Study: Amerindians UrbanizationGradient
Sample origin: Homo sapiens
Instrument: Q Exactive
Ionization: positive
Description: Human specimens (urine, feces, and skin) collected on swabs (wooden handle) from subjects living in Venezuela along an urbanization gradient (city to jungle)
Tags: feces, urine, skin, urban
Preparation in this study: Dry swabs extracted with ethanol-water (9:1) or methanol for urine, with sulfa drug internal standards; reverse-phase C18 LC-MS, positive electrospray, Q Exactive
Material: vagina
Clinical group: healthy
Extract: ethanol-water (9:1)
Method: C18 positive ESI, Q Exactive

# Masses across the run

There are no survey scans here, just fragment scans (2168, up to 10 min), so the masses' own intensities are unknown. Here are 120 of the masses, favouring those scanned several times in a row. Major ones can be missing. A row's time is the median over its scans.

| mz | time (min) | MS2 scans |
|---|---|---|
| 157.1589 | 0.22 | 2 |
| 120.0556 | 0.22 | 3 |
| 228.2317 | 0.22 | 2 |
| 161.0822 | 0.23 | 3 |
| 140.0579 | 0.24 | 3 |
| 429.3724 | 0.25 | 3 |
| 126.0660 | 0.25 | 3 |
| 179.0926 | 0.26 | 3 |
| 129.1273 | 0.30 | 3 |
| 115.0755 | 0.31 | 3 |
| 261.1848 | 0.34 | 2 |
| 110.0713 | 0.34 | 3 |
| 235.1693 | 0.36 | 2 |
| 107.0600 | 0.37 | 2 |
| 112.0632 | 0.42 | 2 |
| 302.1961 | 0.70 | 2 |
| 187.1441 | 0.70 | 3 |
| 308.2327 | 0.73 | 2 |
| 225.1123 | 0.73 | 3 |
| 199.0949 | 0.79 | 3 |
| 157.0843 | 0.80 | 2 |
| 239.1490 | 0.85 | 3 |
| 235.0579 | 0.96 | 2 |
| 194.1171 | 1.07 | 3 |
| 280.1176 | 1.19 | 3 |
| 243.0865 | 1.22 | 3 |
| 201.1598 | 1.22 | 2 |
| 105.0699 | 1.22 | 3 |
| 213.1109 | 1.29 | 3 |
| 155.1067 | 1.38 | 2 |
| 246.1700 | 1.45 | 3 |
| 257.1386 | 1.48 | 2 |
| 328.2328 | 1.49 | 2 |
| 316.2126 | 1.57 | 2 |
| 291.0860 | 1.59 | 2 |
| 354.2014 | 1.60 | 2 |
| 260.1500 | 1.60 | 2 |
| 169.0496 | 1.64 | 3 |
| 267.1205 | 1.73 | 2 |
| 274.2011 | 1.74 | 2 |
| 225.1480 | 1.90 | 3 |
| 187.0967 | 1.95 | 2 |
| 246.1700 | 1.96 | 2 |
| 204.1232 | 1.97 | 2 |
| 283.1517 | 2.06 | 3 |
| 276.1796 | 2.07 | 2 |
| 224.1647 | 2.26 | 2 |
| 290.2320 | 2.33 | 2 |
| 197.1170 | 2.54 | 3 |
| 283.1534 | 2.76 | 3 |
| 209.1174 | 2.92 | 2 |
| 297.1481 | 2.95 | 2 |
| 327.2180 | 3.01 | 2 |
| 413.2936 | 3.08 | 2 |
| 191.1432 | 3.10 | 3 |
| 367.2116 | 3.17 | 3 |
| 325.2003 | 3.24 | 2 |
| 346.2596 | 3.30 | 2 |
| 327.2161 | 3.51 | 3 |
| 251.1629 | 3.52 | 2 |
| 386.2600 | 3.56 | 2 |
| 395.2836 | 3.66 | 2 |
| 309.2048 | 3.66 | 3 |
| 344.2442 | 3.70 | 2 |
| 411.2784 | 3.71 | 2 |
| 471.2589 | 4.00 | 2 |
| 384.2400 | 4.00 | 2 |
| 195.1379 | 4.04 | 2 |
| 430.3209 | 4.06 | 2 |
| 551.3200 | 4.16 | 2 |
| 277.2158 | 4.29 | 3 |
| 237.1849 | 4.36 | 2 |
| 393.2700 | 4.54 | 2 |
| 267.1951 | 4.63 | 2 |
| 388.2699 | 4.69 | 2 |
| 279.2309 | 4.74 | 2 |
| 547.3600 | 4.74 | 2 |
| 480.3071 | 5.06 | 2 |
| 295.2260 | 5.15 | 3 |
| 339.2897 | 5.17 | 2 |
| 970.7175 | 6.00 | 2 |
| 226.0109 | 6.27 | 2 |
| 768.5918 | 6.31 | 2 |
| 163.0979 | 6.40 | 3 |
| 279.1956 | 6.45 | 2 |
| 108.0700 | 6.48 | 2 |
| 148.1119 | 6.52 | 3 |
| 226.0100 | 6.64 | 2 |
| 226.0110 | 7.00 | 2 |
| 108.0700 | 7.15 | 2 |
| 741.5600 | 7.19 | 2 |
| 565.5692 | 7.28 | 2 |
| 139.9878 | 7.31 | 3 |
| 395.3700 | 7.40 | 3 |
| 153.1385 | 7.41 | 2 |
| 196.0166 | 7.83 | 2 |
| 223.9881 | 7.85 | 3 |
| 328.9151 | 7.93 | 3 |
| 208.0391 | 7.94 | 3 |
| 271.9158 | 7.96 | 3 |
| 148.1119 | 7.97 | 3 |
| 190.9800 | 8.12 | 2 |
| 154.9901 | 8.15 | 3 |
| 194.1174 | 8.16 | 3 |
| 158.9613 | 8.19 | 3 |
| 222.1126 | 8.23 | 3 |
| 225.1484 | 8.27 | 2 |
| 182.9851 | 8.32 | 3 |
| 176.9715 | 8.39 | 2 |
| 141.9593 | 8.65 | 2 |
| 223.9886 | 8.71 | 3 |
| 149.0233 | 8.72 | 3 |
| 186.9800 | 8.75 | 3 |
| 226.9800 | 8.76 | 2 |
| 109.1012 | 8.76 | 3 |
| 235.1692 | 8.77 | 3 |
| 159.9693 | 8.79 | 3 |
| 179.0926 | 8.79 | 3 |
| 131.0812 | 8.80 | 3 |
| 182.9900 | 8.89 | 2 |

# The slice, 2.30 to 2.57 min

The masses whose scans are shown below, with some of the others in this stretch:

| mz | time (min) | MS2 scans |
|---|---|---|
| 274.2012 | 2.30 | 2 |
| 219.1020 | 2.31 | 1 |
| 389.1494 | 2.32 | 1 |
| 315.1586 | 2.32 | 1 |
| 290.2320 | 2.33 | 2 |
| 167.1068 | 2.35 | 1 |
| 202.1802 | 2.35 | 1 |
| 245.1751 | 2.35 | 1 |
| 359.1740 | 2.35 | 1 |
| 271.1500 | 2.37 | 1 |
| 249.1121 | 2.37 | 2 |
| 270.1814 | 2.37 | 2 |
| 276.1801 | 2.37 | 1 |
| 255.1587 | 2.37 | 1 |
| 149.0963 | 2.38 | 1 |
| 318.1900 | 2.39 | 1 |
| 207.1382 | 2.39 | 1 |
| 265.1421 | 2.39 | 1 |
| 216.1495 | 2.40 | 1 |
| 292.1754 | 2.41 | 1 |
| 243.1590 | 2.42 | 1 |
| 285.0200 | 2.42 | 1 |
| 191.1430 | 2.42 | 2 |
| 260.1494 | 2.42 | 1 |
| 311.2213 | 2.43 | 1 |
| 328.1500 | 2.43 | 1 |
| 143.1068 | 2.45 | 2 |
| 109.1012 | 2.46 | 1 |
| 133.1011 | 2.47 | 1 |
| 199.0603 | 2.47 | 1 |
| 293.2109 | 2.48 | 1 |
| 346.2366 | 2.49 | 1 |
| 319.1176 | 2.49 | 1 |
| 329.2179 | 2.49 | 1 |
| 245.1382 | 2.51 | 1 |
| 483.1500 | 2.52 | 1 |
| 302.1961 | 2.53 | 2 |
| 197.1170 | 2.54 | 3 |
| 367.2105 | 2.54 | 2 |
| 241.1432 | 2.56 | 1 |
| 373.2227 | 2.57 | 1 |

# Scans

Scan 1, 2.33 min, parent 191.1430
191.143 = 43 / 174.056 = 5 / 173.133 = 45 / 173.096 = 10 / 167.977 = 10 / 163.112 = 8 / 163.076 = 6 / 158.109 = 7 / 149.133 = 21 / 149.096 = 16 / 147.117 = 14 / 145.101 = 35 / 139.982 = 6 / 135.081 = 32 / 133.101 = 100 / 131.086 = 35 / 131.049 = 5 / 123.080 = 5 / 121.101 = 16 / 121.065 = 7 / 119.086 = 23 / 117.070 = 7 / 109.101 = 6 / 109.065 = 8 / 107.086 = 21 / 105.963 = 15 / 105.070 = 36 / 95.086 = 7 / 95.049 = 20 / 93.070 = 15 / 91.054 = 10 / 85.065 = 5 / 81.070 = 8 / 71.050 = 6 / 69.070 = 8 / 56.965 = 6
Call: The ion is C13H19O+.
Annotated peaks:
- m/z 69.070 C5H9+
- m/z 71.050 C4H7O+
- m/z 81.070 C6H9+
- m/z 85.065 C5H9O+
- m/z 91.054 C7H7+
- m/z 93.070 C7H9+
- m/z 95.049 C6H7O+
- m/z 95.086 C7H11+
- m/z 105.070 C8H9+
- m/z 107.086 C8H11+
- m/z 109.065 C7H9O+
- m/z 109.101 C8H13+
- m/z 117.070 C9H9+
- m/z 119.086 C9H11+
- m/z 121.065 C8H9O+
- m/z 131.086 C10H11+
- m/z 135.081 C9H11O+
- m/z 145.101 C11H13+
- m/z 147.117 C11H15+
- m/z 149.096 C10H13O+
- m/z 149.133 C11H17+
- m/z 163.112 C11H15O+
- m/z 173.133 C13H17+
- m/z 191.143 precursor

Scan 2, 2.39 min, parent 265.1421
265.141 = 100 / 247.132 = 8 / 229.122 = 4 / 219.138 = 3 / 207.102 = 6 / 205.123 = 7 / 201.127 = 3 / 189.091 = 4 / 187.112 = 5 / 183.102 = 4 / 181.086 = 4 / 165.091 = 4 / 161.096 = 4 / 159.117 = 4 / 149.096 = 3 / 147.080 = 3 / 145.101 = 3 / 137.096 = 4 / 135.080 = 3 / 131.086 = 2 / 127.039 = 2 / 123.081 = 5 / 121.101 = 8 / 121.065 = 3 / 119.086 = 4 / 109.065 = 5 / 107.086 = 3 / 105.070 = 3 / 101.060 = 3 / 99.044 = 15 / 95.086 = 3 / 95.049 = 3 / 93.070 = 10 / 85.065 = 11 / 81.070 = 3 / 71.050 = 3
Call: Ion formula probably C13H22NaO4+. This ion alone may not settle the call.
Annotated peaks:
- m/z 71.050 C4H7O+
- m/z 81.070 C6H9+
- m/z 85.065 C5H9O+
- m/z 93.070 C7H9+
- m/z 95.049 C6H7O+
- m/z 95.086 C7H11+
- m/z 99.044 C5H7O2+
- m/z 101.060 C5H9O2+
- m/z 105.070 C8H9+
- m/z 107.086 C8H11+
- m/z 109.065 C7H9O+
- m/z 119.086 C9H11+
- m/z 121.065 C8H9O+
- m/z 127.039 C6H7O3+
- m/z 131.086 C10H11+
- m/z 135.080 C9H11O+
- m/z 137.096 C9H13O+
- m/z 145.101 C11H13+
- m/z 147.080 C10H11O+
- m/z 149.096 C10H13O+
- m/z 159.117 C12H15+
- m/z 161.096 C11H13O+
- m/z 165.091 C10H13O2+
- m/z 181.086 C10H13O3+
- m/z 183.102 C10H15O3+
- m/z 187.112 C13H15O+
- m/z 205.123 C13H17O2+
- m/z 265.141 precursor

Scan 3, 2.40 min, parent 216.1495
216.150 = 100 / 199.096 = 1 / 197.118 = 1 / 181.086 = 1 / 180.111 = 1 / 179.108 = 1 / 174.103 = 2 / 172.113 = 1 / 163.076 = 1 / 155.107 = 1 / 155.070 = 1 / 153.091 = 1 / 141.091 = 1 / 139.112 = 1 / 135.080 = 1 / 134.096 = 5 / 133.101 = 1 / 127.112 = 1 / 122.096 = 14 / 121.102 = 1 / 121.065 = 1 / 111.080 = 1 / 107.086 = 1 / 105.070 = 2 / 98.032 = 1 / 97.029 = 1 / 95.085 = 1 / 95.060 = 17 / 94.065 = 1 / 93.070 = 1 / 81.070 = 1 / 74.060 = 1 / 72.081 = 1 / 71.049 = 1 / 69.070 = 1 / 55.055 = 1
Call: C13H18N3+; most likely C13H17N3 as [M+H]+. No structure assigned.
Annotated peaks:
- m/z 72.081 C4H10N+
- m/z 81.070 C6H9+
- m/z 93.070 C7H9+
- m/z 95.060 C5H7N2+
- m/z 95.085 C7H11+
- m/z 105.070 C8H9+
- m/z 122.096 C8H12N+
- m/z 134.096 C9H12N+
- m/z 172.113 C12H14N+
- m/z 174.103 C10H12N3+
- m/z 216.150 precursor

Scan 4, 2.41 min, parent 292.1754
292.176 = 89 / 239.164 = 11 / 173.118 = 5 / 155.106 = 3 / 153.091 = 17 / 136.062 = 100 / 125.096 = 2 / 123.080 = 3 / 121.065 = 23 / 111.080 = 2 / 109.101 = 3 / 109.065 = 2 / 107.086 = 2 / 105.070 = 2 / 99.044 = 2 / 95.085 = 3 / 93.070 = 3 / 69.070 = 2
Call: Ion formula probably C13H26NO6+. This ion alone may not settle the call.

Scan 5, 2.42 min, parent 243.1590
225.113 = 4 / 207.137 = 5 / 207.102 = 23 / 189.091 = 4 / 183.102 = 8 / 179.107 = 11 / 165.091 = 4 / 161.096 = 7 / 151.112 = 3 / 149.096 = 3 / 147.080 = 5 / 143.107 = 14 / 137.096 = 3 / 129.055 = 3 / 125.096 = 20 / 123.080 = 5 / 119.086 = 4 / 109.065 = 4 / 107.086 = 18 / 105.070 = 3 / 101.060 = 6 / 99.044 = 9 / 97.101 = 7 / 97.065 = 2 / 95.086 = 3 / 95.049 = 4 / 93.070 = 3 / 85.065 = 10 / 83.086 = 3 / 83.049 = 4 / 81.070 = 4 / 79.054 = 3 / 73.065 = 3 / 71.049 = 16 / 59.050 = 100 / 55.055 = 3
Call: The ion is C13H23O4+.
Annotated peaks:
- m/z 59.050 C3H7O+
- m/z 71.049 C4H7O+
- m/z 81.070 C6H9+
- m/z 85.065 C5H9O+
- m/z 95.049 C6H7O+
- m/z 97.101 C7H13+
- m/z 99.044 C5H7O2+
- m/z 101.060 C5H9O2+
- m/z 107.086 C8H11+
- m/z 109.065 C7H9O+
- m/z 143.107 C8H15O2+
- m/z 147.080 C10H11O+
- m/z 161.096 C11H13O+
- m/z 179.107 C11H15O2+
- m/z 183.102 C10H15O3+
- m/z 207.137 C13H19O2+

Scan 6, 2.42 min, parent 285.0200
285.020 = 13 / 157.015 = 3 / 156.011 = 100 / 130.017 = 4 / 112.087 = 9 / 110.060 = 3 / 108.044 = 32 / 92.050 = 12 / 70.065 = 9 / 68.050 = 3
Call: [M+H]+ of Sulfachloropyridazine (C10H9ClN4O2S); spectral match. Nc1ccc(S(=O)(=O)Nc2ccc(Cl)nn2)cc1 The isomer Sulfaclozine (Nc1ccc(S(=O)(=O)Nc2cncc(Cl)n2)cc1) fits about as well.
Annotated peaks:
- m/z 68.050 C4H6N+
- m/z 92.050 C6H6N+
- m/z 108.044 C6H6NO+
- m/z 110.060 C6H8NO+
- m/z 130.017 C4H5ClN3+
- m/z 156.011 C6H6NO2S+
- m/z 285.020 precursor

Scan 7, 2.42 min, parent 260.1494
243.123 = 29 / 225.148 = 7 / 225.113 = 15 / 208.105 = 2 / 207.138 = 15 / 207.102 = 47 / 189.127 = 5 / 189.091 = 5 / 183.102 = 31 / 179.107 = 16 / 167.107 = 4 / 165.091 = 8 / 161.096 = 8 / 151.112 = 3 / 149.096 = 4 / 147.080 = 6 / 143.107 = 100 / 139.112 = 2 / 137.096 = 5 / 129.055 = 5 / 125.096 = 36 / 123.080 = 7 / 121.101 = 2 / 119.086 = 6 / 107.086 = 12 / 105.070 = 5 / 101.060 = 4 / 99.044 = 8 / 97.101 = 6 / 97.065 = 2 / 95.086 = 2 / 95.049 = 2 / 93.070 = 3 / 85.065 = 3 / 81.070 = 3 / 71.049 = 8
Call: The ion is C12H22NO5+.
Annotated peaks:
- m/z 71.049 C4H7O+
- m/z 97.101 C7H13+
- m/z 99.044 C5H7O2+
- m/z 101.060 C5H9O2+
- m/z 105.070 C8H9+
- m/z 107.086 C8H11+
- m/z 119.086 C9H11+
- m/z 129.055 C6H9O3+
- m/z 137.096 C9H13O+
- m/z 143.107 C8H15O2+
- m/z 147.080 C10H11O+
- m/z 149.096 C10H13O+
- m/z 161.096 C11H13O+
- m/z 165.091 C10H13O2+
- m/z 167.107 C10H15O2+
- m/z 179.107 C11H15O2+
- m/z 183.102 C10H15O3+
- m/z 189.091 C12H13O2+
- m/z 207.102 C12H15O3+
- m/z 225.113 C12H17O4+
- m/z 243.123 C12H19O5+

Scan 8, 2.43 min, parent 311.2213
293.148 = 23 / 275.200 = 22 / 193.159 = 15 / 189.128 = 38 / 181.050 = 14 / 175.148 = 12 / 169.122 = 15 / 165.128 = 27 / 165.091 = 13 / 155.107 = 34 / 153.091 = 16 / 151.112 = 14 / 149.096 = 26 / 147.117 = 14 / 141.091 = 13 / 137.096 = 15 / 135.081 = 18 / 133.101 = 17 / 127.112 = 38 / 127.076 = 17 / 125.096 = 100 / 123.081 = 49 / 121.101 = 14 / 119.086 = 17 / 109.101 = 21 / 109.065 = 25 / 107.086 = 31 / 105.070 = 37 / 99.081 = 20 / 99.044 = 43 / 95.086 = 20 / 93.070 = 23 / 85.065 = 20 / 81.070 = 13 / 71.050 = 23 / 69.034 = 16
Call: The ion is C18H31O4+.
Annotated peaks:
- m/z 69.034 C4H5O+
- m/z 71.050 C4H7O+
- m/z 81.070 C6H9+
- m/z 85.065 C5H9O+
- m/z 93.070 C7H9+
- m/z 95.086 C7H11+
- m/z 99.044 C5H7O2+
- m/z 99.081 C6H11O+
- m/z 105.070 C8H9+
- m/z 107.086 C8H11+
- m/z 109.065 C7H9O+
- m/z 109.101 C8H13+
- m/z 119.086 C9H11+
- m/z 127.076 C7H11O2+
- m/z 127.112 C8H15O+
- m/z 135.081 C9H11O+
- m/z 137.096 C9H13O+
- m/z 141.091 C8H13O2+
- m/z 147.117 C11H15+
- m/z 149.096 C10H13O+
- m/z 151.112 C10H15O+
- m/z 153.091 C9H13O2+
- m/z 155.107 C9H15O2+
- m/z 165.091 C10H13O2+
- m/z 165.128 C11H17O+
- m/z 169.122 C10H17O2+
- m/z 175.148 C13H19+
- m/z 193.159 C13H21O+
- m/z 275.200 C18H27O2+

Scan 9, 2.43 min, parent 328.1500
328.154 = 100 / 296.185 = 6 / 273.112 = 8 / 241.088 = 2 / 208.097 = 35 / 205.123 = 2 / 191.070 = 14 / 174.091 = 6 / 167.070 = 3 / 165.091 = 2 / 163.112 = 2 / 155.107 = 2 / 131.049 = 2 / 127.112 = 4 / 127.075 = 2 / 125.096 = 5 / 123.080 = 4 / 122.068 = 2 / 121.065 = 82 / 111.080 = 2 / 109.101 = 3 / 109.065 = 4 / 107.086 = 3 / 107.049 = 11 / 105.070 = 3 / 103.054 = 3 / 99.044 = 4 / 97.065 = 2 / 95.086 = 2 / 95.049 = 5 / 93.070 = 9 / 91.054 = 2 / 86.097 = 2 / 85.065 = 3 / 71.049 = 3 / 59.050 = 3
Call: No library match. Formula candidates: C14H22N3O6+ 0.49. Small ions: 93.070 C7H9+.

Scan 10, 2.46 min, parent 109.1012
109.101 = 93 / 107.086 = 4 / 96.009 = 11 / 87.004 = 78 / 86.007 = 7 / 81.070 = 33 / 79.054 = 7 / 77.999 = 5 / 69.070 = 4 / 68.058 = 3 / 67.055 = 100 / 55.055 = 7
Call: The ion is C8H13+.
Annotated peaks:
- m/z 55.055 C4H7+
- m/z 67.055 C5H7+
- m/z 79.054 C6H7+
- m/z 81.070 C6H9+
- m/z 109.101 precursor

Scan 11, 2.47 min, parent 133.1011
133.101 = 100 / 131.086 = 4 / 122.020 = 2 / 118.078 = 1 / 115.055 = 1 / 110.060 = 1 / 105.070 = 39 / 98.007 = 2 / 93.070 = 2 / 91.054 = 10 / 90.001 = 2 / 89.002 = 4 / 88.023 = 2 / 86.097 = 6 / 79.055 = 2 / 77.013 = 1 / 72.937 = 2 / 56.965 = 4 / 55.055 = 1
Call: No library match. No formula scored well. Neutral losses: C2H4 to 105.070, C3H6 to 91.054. Small ions: 131.086 C10H11+, 105.070 C8H9+, 93.070 C7H9+, 91.054 C7H7+. Possible markers: 91.054 (benzyl or tropylium).

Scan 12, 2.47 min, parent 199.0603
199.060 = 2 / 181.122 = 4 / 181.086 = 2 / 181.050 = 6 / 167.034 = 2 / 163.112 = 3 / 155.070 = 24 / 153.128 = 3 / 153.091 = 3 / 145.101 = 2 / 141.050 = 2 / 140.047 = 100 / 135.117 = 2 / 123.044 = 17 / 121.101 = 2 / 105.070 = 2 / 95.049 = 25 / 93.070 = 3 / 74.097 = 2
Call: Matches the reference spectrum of Syringic acid. Formula C9H10O5, ion [M+H]+, structure COc1cc(C(=O)O)cc(OC)c1O.
Annotated peaks:
- m/z 95.049 C6H7O+
- m/z 123.044 C7H7O2+
- m/z 140.047 C7H8O3+•
- m/z 155.070 C8H11O3+
- m/z 167.034 C8H7O4+
- m/z 181.050 C9H9O4+
- m/z 199.060 precursor

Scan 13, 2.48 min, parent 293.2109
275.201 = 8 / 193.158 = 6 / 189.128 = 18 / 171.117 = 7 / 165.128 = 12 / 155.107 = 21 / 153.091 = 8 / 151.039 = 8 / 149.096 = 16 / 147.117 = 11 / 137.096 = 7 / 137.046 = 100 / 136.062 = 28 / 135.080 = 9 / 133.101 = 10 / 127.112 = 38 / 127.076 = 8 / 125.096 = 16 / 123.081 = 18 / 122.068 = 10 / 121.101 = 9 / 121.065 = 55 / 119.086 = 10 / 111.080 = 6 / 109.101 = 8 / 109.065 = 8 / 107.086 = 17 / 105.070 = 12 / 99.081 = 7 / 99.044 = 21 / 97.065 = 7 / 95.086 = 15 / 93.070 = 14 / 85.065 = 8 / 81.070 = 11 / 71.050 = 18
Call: C18H29O3+; most likely C18H28O3 as [M+H]+. No structure assigned.
Annotated peaks:
- m/z 71.050 C4H7O+
- m/z 81.070 C6H9+
- m/z 85.065 C5H9O+
- m/z 93.070 C7H9+
- m/z 95.086 C7H11+
- m/z 97.065 C6H9O+
- m/z 99.044 C5H7O2+
- m/z 99.081 C6H11O+
- m/z 105.070 C8H9+
- m/z 107.086 C8H11+
- m/z 109.065 C7H9O+
- m/z 109.101 C8H13+
- m/z 111.080 C7H11O+
- m/z 119.086 C9H11+
- m/z 121.065 C8H9O+
- m/z 127.076 C7H11O2+
- m/z 127.112 C8H15O+
- m/z 135.080 C9H11O+
- m/z 137.096 C9H13O+
- m/z 147.117 C11H15+
- m/z 149.096 C10H13O+
- m/z 151.039 C8H7O3+
- m/z 153.091 C9H13O2+
- m/z 155.107 C9H15O2+
- m/z 165.128 C11H17O+
- m/z 189.128 C13H17O+
- m/z 193.158 C13H21O+
- m/z 275.201 C18H27O2+

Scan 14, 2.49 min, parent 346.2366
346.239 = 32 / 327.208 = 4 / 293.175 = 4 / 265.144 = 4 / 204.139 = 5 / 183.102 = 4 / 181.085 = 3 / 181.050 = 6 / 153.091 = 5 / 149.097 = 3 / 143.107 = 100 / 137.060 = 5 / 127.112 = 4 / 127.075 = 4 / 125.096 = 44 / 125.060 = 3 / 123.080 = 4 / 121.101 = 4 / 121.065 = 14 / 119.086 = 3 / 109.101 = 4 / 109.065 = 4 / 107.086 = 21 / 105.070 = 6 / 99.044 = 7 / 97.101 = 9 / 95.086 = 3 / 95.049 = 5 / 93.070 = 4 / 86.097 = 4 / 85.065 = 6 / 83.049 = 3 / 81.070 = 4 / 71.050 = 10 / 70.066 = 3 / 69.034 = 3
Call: Ion formula probably C21H32NO3+.
Annotated peaks:
- m/z 71.050 C4H7O+
- m/z 85.065 C5H9O+
- m/z 95.049 C6H7O+
- m/z 97.101 C7H13+
- m/z 99.044 C5H7O2+
- m/z 105.070 C8H9+
- m/z 107.086 C8H11+
- m/z 109.065 C7H9O+
- m/z 121.065 C8H9O+
- m/z 127.075 C7H11O2+
- m/z 137.060 C8H9O2+
- m/z 143.107 C8H15O2+
- m/z 153.091 C9H13O2+
- m/z 204.139 C13H18NO+
- m/z 346.239 precursor

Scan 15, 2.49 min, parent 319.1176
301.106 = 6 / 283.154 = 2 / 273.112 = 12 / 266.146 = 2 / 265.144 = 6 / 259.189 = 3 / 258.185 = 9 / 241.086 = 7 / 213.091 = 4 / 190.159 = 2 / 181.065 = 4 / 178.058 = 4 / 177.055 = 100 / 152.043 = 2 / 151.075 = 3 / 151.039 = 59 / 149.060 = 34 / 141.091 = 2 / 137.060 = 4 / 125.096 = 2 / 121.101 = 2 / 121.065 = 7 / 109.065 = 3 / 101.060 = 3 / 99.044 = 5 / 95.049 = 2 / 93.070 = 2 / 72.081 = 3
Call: C17H19O6+; most likely C17H18O6 as [M+H]+. No structure assigned.
Possible structures for C17H18O6 [M+H]+ (probability):
- COc1cc(C(=O)C(CO)c2ccc(O)c(OC)c2)ccc1O (41%)
- Erone, COc1cc(C(=O)C(CO)Oc2ccccc2OC)ccc1O (18%)
- COc1ccc(C(=O)C(O)Cc2ccc(O)c(OC)c2)c(O)c1 (7%)
- COc1ccc(O)c(C(=O)C(CO)c2ccc(OC)c(O)c2)c1 (4%)
- something else (30%)
Annotated peaks:
- m/z 99.044 C5H7O2+
- m/z 121.065 C8H9O+
- m/z 137.060 C8H9O2+
- m/z 149.060 C9H9O2+
- m/z 151.039 C8H7O3+
- m/z 177.055 C10H9O3+
- m/z 241.086 C15H13O3+
- m/z 273.112 C16H17O4+
- m/z 301.106 C17H17O5+

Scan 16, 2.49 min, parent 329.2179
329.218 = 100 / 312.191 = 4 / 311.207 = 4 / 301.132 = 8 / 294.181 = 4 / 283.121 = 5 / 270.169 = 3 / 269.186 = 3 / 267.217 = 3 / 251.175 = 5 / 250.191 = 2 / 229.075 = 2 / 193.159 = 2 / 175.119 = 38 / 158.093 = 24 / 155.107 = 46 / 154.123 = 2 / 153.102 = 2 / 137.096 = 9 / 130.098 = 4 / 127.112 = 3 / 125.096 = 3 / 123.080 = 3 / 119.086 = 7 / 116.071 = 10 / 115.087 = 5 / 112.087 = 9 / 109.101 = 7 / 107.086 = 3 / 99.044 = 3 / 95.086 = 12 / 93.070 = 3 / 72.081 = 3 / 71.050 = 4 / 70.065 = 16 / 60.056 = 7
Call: Level 3: related to the [M+H]+ ion of a known compound, CCCC=CC(=O)NC(CCCNC(=N)N)C(=O)O, with +C3H6O (+58.0419 Da). (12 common, 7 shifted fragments) Formula C15H28N4O4, [M+H]+. The scaffold is a hypothesis.
Annotated peaks:
- m/z 70.065 C4H8N+
- m/z 72.081 C4H10N+
- m/z 112.087 C5H10N3+
- m/z 115.087 C5H11N2O+
- m/z 116.071 C5H10NO2+
- m/z 127.112 C8H15O+
- m/z 130.098 C5H12N3O+
- m/z 137.096 C9H13O+
- m/z 155.107 C9H15O2+
- m/z 158.093 C6H12N3O2+
- m/z 175.119 C6H15N4O2+
- m/z 251.175 C14H23N2O2+
- m/z 269.186 C14H25N2O3+
- m/z 270.169 C14H24NO4+
- m/z 311.207 C15H27N4O3+
- m/z 312.191 C15H26N3O4+
- m/z 329.218 precursor

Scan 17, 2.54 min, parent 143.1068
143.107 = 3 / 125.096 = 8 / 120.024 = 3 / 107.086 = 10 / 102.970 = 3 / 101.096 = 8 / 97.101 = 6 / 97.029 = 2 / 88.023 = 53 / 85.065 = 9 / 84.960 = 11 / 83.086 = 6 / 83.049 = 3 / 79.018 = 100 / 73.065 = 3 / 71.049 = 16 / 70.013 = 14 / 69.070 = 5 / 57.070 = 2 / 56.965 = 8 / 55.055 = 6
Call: C8H15O2+; most likely C8H14O2 as [M+H]+. No structure assigned. Some main peaks are unassigned, so the spectrum may be mixed.

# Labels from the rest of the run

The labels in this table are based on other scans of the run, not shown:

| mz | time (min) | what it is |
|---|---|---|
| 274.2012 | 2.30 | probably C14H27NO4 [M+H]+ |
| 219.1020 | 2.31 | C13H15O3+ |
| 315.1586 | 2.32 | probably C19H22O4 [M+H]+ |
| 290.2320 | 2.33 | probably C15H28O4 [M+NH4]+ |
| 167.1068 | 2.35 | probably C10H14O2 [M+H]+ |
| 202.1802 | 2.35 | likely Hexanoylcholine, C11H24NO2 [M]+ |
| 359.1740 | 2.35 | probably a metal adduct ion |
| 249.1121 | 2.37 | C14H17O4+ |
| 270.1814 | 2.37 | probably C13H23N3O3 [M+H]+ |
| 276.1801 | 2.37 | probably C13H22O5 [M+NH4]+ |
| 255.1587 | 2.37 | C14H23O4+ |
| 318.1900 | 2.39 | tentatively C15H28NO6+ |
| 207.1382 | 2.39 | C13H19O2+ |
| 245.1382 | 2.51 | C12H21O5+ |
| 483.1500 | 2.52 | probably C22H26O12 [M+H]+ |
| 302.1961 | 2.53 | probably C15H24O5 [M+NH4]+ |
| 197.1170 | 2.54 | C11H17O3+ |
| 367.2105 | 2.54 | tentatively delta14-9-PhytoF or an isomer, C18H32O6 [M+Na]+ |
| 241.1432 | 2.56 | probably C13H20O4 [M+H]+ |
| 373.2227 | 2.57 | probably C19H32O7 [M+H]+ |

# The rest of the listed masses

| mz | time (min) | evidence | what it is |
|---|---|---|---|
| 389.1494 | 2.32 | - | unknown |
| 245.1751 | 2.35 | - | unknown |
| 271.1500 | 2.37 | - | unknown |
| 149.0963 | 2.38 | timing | probably [M+H-H2O]+ of the molecule that gives 167.1068 (C10H14O2) |
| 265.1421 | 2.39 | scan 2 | tentatively C13H22NaO4+ |
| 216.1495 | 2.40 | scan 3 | probably C13H17N3 [M+H]+ |
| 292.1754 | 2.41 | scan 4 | tentatively C13H26NO6+ |
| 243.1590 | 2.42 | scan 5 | C13H23O4+ |
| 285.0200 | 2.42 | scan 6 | putatively Sulfachloropyridazine or an isomer, C10H9ClN4O2S [M+H]+, often an added standard |
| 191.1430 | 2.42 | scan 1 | C13H19O+ |
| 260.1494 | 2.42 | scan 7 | C12H22NO5+ |
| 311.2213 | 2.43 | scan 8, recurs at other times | C18H31O4+ (perhaps background, or a peak's tail) |
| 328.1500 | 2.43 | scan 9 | unknown |
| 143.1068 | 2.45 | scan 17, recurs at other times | probably C8H14O2 [M+H]+ (the spectrum may be mixed) (perhaps background, or a peak's tail) |
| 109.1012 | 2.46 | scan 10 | C8H13+ |
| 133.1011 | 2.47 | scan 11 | unknown |
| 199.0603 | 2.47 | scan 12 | putatively Syringic acid, C9H10O5 [M+H]+ |
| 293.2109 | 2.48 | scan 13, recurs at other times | probably C18H28O3 [M+H]+ (perhaps background, or a peak's tail) |
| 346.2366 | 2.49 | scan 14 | tentatively C21H32NO3+ |
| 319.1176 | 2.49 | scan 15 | probably C17H18O6 [M+H]+ |
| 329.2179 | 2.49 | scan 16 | probably C15H28N4O4 [M+H]+ |

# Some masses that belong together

- At 2.35 min, 2 masses probably come from one molecule, C10H14O2: 167.1068 [M+H]+ and 149.0963 [M+H-H2O]+.